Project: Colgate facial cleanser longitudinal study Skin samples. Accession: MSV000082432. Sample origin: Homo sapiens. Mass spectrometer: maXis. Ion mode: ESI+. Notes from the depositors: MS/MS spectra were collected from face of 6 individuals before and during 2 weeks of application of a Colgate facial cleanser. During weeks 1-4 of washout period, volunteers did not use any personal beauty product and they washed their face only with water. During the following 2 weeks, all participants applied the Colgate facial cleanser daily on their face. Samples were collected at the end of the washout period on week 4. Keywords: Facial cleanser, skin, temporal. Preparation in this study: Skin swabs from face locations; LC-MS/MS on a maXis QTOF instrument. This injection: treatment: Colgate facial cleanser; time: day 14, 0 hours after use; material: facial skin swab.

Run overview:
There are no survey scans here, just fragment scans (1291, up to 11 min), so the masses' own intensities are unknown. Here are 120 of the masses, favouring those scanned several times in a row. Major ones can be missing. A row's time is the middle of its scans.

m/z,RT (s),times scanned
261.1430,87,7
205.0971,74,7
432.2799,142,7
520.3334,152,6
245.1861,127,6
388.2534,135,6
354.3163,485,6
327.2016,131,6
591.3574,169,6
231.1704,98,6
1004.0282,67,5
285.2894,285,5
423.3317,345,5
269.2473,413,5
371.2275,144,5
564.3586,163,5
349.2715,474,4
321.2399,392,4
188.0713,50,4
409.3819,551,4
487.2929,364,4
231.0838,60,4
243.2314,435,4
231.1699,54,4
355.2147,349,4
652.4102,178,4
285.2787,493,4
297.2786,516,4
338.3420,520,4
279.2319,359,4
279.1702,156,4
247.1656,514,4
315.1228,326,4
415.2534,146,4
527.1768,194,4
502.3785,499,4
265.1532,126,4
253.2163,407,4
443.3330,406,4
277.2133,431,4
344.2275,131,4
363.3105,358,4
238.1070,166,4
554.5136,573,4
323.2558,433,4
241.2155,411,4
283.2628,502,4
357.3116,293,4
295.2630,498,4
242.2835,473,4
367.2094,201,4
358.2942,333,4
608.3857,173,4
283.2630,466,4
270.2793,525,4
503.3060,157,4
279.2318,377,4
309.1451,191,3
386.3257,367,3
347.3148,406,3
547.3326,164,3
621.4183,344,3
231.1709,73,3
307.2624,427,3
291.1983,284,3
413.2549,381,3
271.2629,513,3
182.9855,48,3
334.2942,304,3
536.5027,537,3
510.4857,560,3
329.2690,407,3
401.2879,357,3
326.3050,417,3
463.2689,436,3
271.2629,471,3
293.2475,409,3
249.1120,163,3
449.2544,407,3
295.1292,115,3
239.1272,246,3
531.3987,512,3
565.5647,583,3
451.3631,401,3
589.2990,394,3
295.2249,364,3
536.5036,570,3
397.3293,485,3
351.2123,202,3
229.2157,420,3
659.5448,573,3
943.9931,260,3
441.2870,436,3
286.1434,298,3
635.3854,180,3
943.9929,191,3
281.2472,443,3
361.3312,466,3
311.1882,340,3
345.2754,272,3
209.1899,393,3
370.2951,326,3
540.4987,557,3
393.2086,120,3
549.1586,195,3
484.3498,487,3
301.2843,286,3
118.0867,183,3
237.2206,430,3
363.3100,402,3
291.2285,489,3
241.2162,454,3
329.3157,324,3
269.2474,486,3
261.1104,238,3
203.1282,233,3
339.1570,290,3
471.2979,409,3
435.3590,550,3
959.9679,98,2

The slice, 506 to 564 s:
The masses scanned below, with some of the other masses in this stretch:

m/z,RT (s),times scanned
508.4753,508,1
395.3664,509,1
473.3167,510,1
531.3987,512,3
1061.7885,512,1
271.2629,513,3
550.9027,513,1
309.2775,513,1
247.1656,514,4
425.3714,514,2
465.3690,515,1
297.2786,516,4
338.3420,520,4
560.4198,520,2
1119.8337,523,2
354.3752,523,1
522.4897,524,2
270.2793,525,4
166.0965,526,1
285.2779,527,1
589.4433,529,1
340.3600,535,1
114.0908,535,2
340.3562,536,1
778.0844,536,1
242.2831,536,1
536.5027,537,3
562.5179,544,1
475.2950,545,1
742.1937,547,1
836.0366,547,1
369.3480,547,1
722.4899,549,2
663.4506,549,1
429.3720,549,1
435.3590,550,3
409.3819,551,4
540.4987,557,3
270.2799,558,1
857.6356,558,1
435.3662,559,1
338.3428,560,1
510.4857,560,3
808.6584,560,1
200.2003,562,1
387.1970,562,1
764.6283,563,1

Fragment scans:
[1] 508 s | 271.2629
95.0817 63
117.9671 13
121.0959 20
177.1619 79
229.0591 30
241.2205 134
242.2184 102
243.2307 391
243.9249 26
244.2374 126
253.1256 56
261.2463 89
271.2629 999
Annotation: Ion formula C17H35O2+; adduct and structure open. This scan alone may not settle the call.

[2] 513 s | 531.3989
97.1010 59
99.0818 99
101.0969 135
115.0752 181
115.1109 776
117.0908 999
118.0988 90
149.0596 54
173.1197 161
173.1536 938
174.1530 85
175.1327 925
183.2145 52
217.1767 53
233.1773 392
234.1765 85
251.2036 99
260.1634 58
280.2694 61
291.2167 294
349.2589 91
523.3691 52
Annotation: Small ions: 101.0969 C6H13O+, 97.1010 C7H13+. No confident formula. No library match.

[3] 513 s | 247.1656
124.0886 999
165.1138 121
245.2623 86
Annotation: Ion formula C12H19N6+; adduct and structure open. This scan alone may not settle the call. Some main peaks are unassigned, so the spectrum may be mixed.

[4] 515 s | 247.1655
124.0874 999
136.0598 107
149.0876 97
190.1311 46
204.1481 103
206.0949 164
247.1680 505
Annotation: Best ion formula, uncertain: C12H19N6+. This scan alone may not settle the call. (p = 0.84).
Annotated peaks: 124.0874 = C6H10N3+ | 247.1680 = precursor

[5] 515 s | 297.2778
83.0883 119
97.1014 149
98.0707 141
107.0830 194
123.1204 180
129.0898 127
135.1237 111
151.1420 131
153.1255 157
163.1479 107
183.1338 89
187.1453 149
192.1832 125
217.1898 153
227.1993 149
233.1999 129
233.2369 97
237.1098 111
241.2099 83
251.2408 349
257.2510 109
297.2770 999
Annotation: Best ion formula, uncertain: C19H37O2+. Some main peaks are unassigned, so the spectrum may be mixed.

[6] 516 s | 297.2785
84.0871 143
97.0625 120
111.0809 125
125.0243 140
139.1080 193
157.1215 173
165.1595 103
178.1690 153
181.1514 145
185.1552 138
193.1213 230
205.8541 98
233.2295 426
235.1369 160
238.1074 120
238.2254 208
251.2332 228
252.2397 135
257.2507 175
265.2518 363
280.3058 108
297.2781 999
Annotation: Best ion formula, uncertain: C19H37O2+. Some main peaks are unassigned, so the spectrum may be mixed.

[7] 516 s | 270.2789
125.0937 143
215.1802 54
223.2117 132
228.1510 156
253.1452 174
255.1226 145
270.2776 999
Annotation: Best ion formula, uncertain: C17H36NO+. This scan alone may not settle the call.

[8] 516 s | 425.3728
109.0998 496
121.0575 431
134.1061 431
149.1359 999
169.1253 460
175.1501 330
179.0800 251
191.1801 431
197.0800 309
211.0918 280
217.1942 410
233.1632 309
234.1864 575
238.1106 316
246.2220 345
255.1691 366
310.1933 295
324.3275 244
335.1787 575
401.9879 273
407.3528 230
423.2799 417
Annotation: Best ion formula, uncertain: C25H49N2O3+. This scan alone may not settle the call.

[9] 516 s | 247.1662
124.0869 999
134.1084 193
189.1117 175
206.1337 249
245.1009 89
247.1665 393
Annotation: Best ion formula, uncertain: C12H19N6+. This scan alone may not settle the call. (p = 0.79).
Annotated peaks: 124.0869 = C6H10N3+ | 189.1117 = C10H13N4+ | 247.1665 = precursor

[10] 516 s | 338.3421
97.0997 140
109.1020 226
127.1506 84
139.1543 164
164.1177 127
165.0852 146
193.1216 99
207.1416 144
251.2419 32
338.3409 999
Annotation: Best ion formula, uncertain: C22H44NO+.

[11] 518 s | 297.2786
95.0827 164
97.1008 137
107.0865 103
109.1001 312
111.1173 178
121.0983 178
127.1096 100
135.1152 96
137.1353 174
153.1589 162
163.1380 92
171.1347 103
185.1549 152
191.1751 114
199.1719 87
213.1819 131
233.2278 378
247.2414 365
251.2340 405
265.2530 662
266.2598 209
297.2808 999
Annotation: Tentatively the lipid FA 18:1 methyl ester (C19H36O2, [M+H]+).

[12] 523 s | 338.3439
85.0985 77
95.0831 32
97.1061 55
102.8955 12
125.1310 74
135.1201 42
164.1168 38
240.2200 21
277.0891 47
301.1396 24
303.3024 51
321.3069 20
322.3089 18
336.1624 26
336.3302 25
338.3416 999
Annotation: Ion formula C22H44NO+; adduct and structure open. This scan alone may not settle the call.

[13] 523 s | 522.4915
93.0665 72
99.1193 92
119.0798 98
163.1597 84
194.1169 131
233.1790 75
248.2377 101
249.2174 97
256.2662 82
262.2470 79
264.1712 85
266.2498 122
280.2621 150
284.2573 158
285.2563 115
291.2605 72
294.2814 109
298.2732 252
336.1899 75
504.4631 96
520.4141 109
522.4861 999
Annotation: Best ion formula, uncertain: C33H64NO3+. This scan alone may not settle the call.

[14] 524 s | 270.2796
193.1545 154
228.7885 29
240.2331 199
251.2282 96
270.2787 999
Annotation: Best ion formula, uncertain: C17H36NO+.

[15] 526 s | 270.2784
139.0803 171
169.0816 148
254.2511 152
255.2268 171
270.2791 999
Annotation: Best ion formula, uncertain: C17H36NO+.

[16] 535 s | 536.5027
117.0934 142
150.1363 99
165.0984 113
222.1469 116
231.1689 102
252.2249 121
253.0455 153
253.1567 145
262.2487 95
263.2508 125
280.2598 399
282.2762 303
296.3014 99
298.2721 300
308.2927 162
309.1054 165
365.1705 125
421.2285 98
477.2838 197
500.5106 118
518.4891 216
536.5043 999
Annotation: Best ion formula, uncertain: C34H66NO3+. Some main peaks are unassigned, so the spectrum may be mixed.

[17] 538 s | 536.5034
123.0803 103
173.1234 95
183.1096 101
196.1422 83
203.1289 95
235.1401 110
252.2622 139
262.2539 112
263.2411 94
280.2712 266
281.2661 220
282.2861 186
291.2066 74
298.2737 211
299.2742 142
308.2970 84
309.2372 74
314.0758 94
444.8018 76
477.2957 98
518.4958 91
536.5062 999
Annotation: Best ion formula, uncertain: C34H66NO3+.

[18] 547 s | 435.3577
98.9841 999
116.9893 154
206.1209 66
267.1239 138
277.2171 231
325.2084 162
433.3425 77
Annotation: Tentatively Tris(2-ethylhexyl)phosphate, CCCCC(CC)COP(=O)(OCC(CC)CCCC)OCC(CC)CCCC (C24H51O4P, [M+H]+). (p = 0.53). Class: Organic phosphoric acids and derivatives.
Annotated peaks: 98.9841 = H4O4P+
Possible structures for C24H51O4P [M+H]+ (probability): Tris(2-ethylhexyl)phosphate, CCCCC(CC)COP(=O)(OCC(CC)CCCC)OCC(CC)CCCC, p=53% | trioctyl phosphate, CCCCCCCCOP(=O)(OCCCCCCCC)OCCCCCCCC, p=3% | other, p=44%

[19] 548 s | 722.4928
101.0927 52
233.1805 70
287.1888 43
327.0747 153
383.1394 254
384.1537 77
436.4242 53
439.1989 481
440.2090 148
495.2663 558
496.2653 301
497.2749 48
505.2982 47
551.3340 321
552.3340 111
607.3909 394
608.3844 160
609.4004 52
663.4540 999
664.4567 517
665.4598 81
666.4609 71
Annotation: Best ion formula, uncertain: C44H69NO5P+. (p = 0.58).
Annotated peaks: 439.1989 = C26H32O4P+ | 495.2663 = C30H40O4P+ | 607.3909 = C38H56O4P+ | 608.3844 = C37H55NO4P+ | 663.4540 = C42H64O4P+

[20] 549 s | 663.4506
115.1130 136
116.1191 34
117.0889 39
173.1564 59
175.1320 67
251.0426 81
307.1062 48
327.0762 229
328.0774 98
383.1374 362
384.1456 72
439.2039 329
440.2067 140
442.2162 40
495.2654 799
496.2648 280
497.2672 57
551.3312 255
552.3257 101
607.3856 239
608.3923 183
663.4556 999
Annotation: Likely Tris(2,4-di-tert-butylphenyl)phosphate, CC(C)(C)c1ccc(OP(=O)(Oc2ccc(C(C)(C)C)cc2C(C)(C)C)Oc2ccc(C(C)(C)C)cc2C(C)(C)C)c(C(C)(C)C)c1 (C42H63O4P, [M+H]+). (p = 0.80). Class: Organic phosphoric acids and derivatives.
Annotated peaks: 327.0762 = C18H16O4P+ | 383.1374 = C22H24O4P+ | 439.2039 = C26H32O4P+ | 495.2654 = C30H40O4P+ | 551.3312 = C34H48O4P+ | 607.3856 = C38H56O4P+ | 663.4556 = precursor
Possible structures for C42H63O4P [M+H]+ (probability): Tris(2,4-di-tert-butylphenyl)phosphate, CC(C)(C)c1ccc(OP(=O)(Oc2ccc(C(C)(C)C)cc2C(C)(C)C)Oc2ccc(C(C)(C)C)cc2C(C)(C)C)c(C(C)(C)C)c1, p=80% | other, p=20%

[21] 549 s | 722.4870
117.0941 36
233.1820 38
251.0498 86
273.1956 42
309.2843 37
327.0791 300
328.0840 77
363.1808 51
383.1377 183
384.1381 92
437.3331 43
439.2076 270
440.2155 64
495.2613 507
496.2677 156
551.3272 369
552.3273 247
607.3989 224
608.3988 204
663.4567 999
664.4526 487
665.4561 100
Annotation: Best ion formula, uncertain: C44H69NO5P+. (p = 0.58).
Annotated peaks: 383.1377 = C22H24O4P+ | 495.2613 = C30H40O4P+ | 551.3272 = C34H48O4P+ | 552.3273 = C33H47NO4P+ | 663.4567 = C42H64O4P+ | 664.4526 = C41H63NO4P+

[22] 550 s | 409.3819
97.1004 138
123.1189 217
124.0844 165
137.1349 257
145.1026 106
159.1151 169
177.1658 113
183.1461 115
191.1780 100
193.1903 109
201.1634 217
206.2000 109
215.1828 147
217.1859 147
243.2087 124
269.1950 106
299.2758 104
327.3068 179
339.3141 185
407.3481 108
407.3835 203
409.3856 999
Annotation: Best ion formula, uncertain: C30H49+. Some main peaks are unassigned, so the spectrum may be mixed.

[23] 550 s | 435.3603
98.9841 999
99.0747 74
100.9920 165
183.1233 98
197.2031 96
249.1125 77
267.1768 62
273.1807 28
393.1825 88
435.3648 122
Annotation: Tentatively Tris(2-ethylhexyl)phosphate, CCCCC(CC)COP(=O)(OCC(CC)CCCC)OCC(CC)CCCC (C24H51O4P, [M+H]+). (p = 0.61). Class: Organic phosphoric acids and derivatives.
Annotated peaks: 98.9841 = H4O4P+
Possible structures for C24H51O4P [M+H]+ (probability): Tris(2-ethylhexyl)phosphate, CCCCC(CC)COP(=O)(OCC(CC)CCCC)OCC(CC)CCCC, p=61% | didodecyl hydrogen phosphate, CCCCCCCCCCCCOP(=O)(O)OCCCCCCCCCCCC, p=5% | other, p=34%

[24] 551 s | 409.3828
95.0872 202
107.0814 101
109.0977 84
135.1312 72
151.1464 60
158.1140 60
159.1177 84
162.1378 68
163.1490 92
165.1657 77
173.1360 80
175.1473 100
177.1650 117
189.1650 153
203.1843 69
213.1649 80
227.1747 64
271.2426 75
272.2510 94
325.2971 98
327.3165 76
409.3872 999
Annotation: Small ions: 163.1490 C12H19+, 159.1177 C12H15+. No confident formula. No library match.

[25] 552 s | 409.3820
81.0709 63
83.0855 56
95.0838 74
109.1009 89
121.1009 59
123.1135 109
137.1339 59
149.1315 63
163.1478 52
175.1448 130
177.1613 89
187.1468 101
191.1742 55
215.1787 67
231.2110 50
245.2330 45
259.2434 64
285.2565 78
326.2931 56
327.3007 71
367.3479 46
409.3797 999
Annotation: Best ion formula, uncertain: C30H49+.

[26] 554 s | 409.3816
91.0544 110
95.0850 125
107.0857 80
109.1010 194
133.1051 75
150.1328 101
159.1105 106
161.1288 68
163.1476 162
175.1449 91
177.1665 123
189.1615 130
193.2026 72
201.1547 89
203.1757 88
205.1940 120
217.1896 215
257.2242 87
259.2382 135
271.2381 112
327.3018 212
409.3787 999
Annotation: Best ion formula, uncertain: C30H49+. This scan alone may not settle the call.

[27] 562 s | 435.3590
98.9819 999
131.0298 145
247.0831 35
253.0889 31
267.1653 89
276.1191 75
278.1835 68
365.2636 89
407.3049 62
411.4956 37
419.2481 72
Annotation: Ion formula C24H52O4P+; adduct and structure open. Some main peaks are unassigned, so the spectrum may be mixed.

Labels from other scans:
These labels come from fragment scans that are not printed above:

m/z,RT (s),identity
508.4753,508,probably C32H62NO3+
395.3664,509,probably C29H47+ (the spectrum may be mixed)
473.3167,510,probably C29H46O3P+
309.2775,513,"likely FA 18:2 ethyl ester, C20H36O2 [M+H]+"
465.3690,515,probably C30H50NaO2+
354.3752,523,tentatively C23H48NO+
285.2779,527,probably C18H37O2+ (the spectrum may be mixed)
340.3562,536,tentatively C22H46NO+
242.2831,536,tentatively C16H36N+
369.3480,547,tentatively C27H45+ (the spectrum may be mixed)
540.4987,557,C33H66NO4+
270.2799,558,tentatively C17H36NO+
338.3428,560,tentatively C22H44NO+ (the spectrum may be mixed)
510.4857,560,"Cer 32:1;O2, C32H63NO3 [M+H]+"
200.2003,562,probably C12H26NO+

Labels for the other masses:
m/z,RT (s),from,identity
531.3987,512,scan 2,unassigned
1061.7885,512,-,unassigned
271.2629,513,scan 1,probably C17H35O2+
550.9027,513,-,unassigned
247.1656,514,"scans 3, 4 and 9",probably C12H19N6+ (the spectrum may be mixed)
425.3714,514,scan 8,tentatively C25H49N2O3+
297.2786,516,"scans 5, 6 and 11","tentatively FA 18:1 methyl ester, C19H36O2 [M+H]+"
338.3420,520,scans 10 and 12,tentatively C22H44NO+
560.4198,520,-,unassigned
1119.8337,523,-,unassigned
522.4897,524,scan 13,tentatively C33H64NO3+
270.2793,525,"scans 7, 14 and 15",tentatively C17H36NO+
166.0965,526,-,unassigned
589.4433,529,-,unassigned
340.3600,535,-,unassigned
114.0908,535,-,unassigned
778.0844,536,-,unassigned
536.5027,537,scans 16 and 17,tentatively C34H66NO3+ (the spectrum may be mixed)
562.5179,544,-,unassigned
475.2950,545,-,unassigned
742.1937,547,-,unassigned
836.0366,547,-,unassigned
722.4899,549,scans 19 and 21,tentatively C44H69NO5P+
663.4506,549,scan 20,"likely Tris(2,4-di-tert-butylphenyl)phosphate, C42H63O4P [M+H]+, usually a lab contaminant"
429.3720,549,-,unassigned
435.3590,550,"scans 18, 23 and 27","tentatively Tris(2-ethylhexyl)phosphate, C24H51O4P [M+H]+, usually a lab contaminant"
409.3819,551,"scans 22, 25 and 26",tentatively C30H49+ (the spectrum may be mixed)
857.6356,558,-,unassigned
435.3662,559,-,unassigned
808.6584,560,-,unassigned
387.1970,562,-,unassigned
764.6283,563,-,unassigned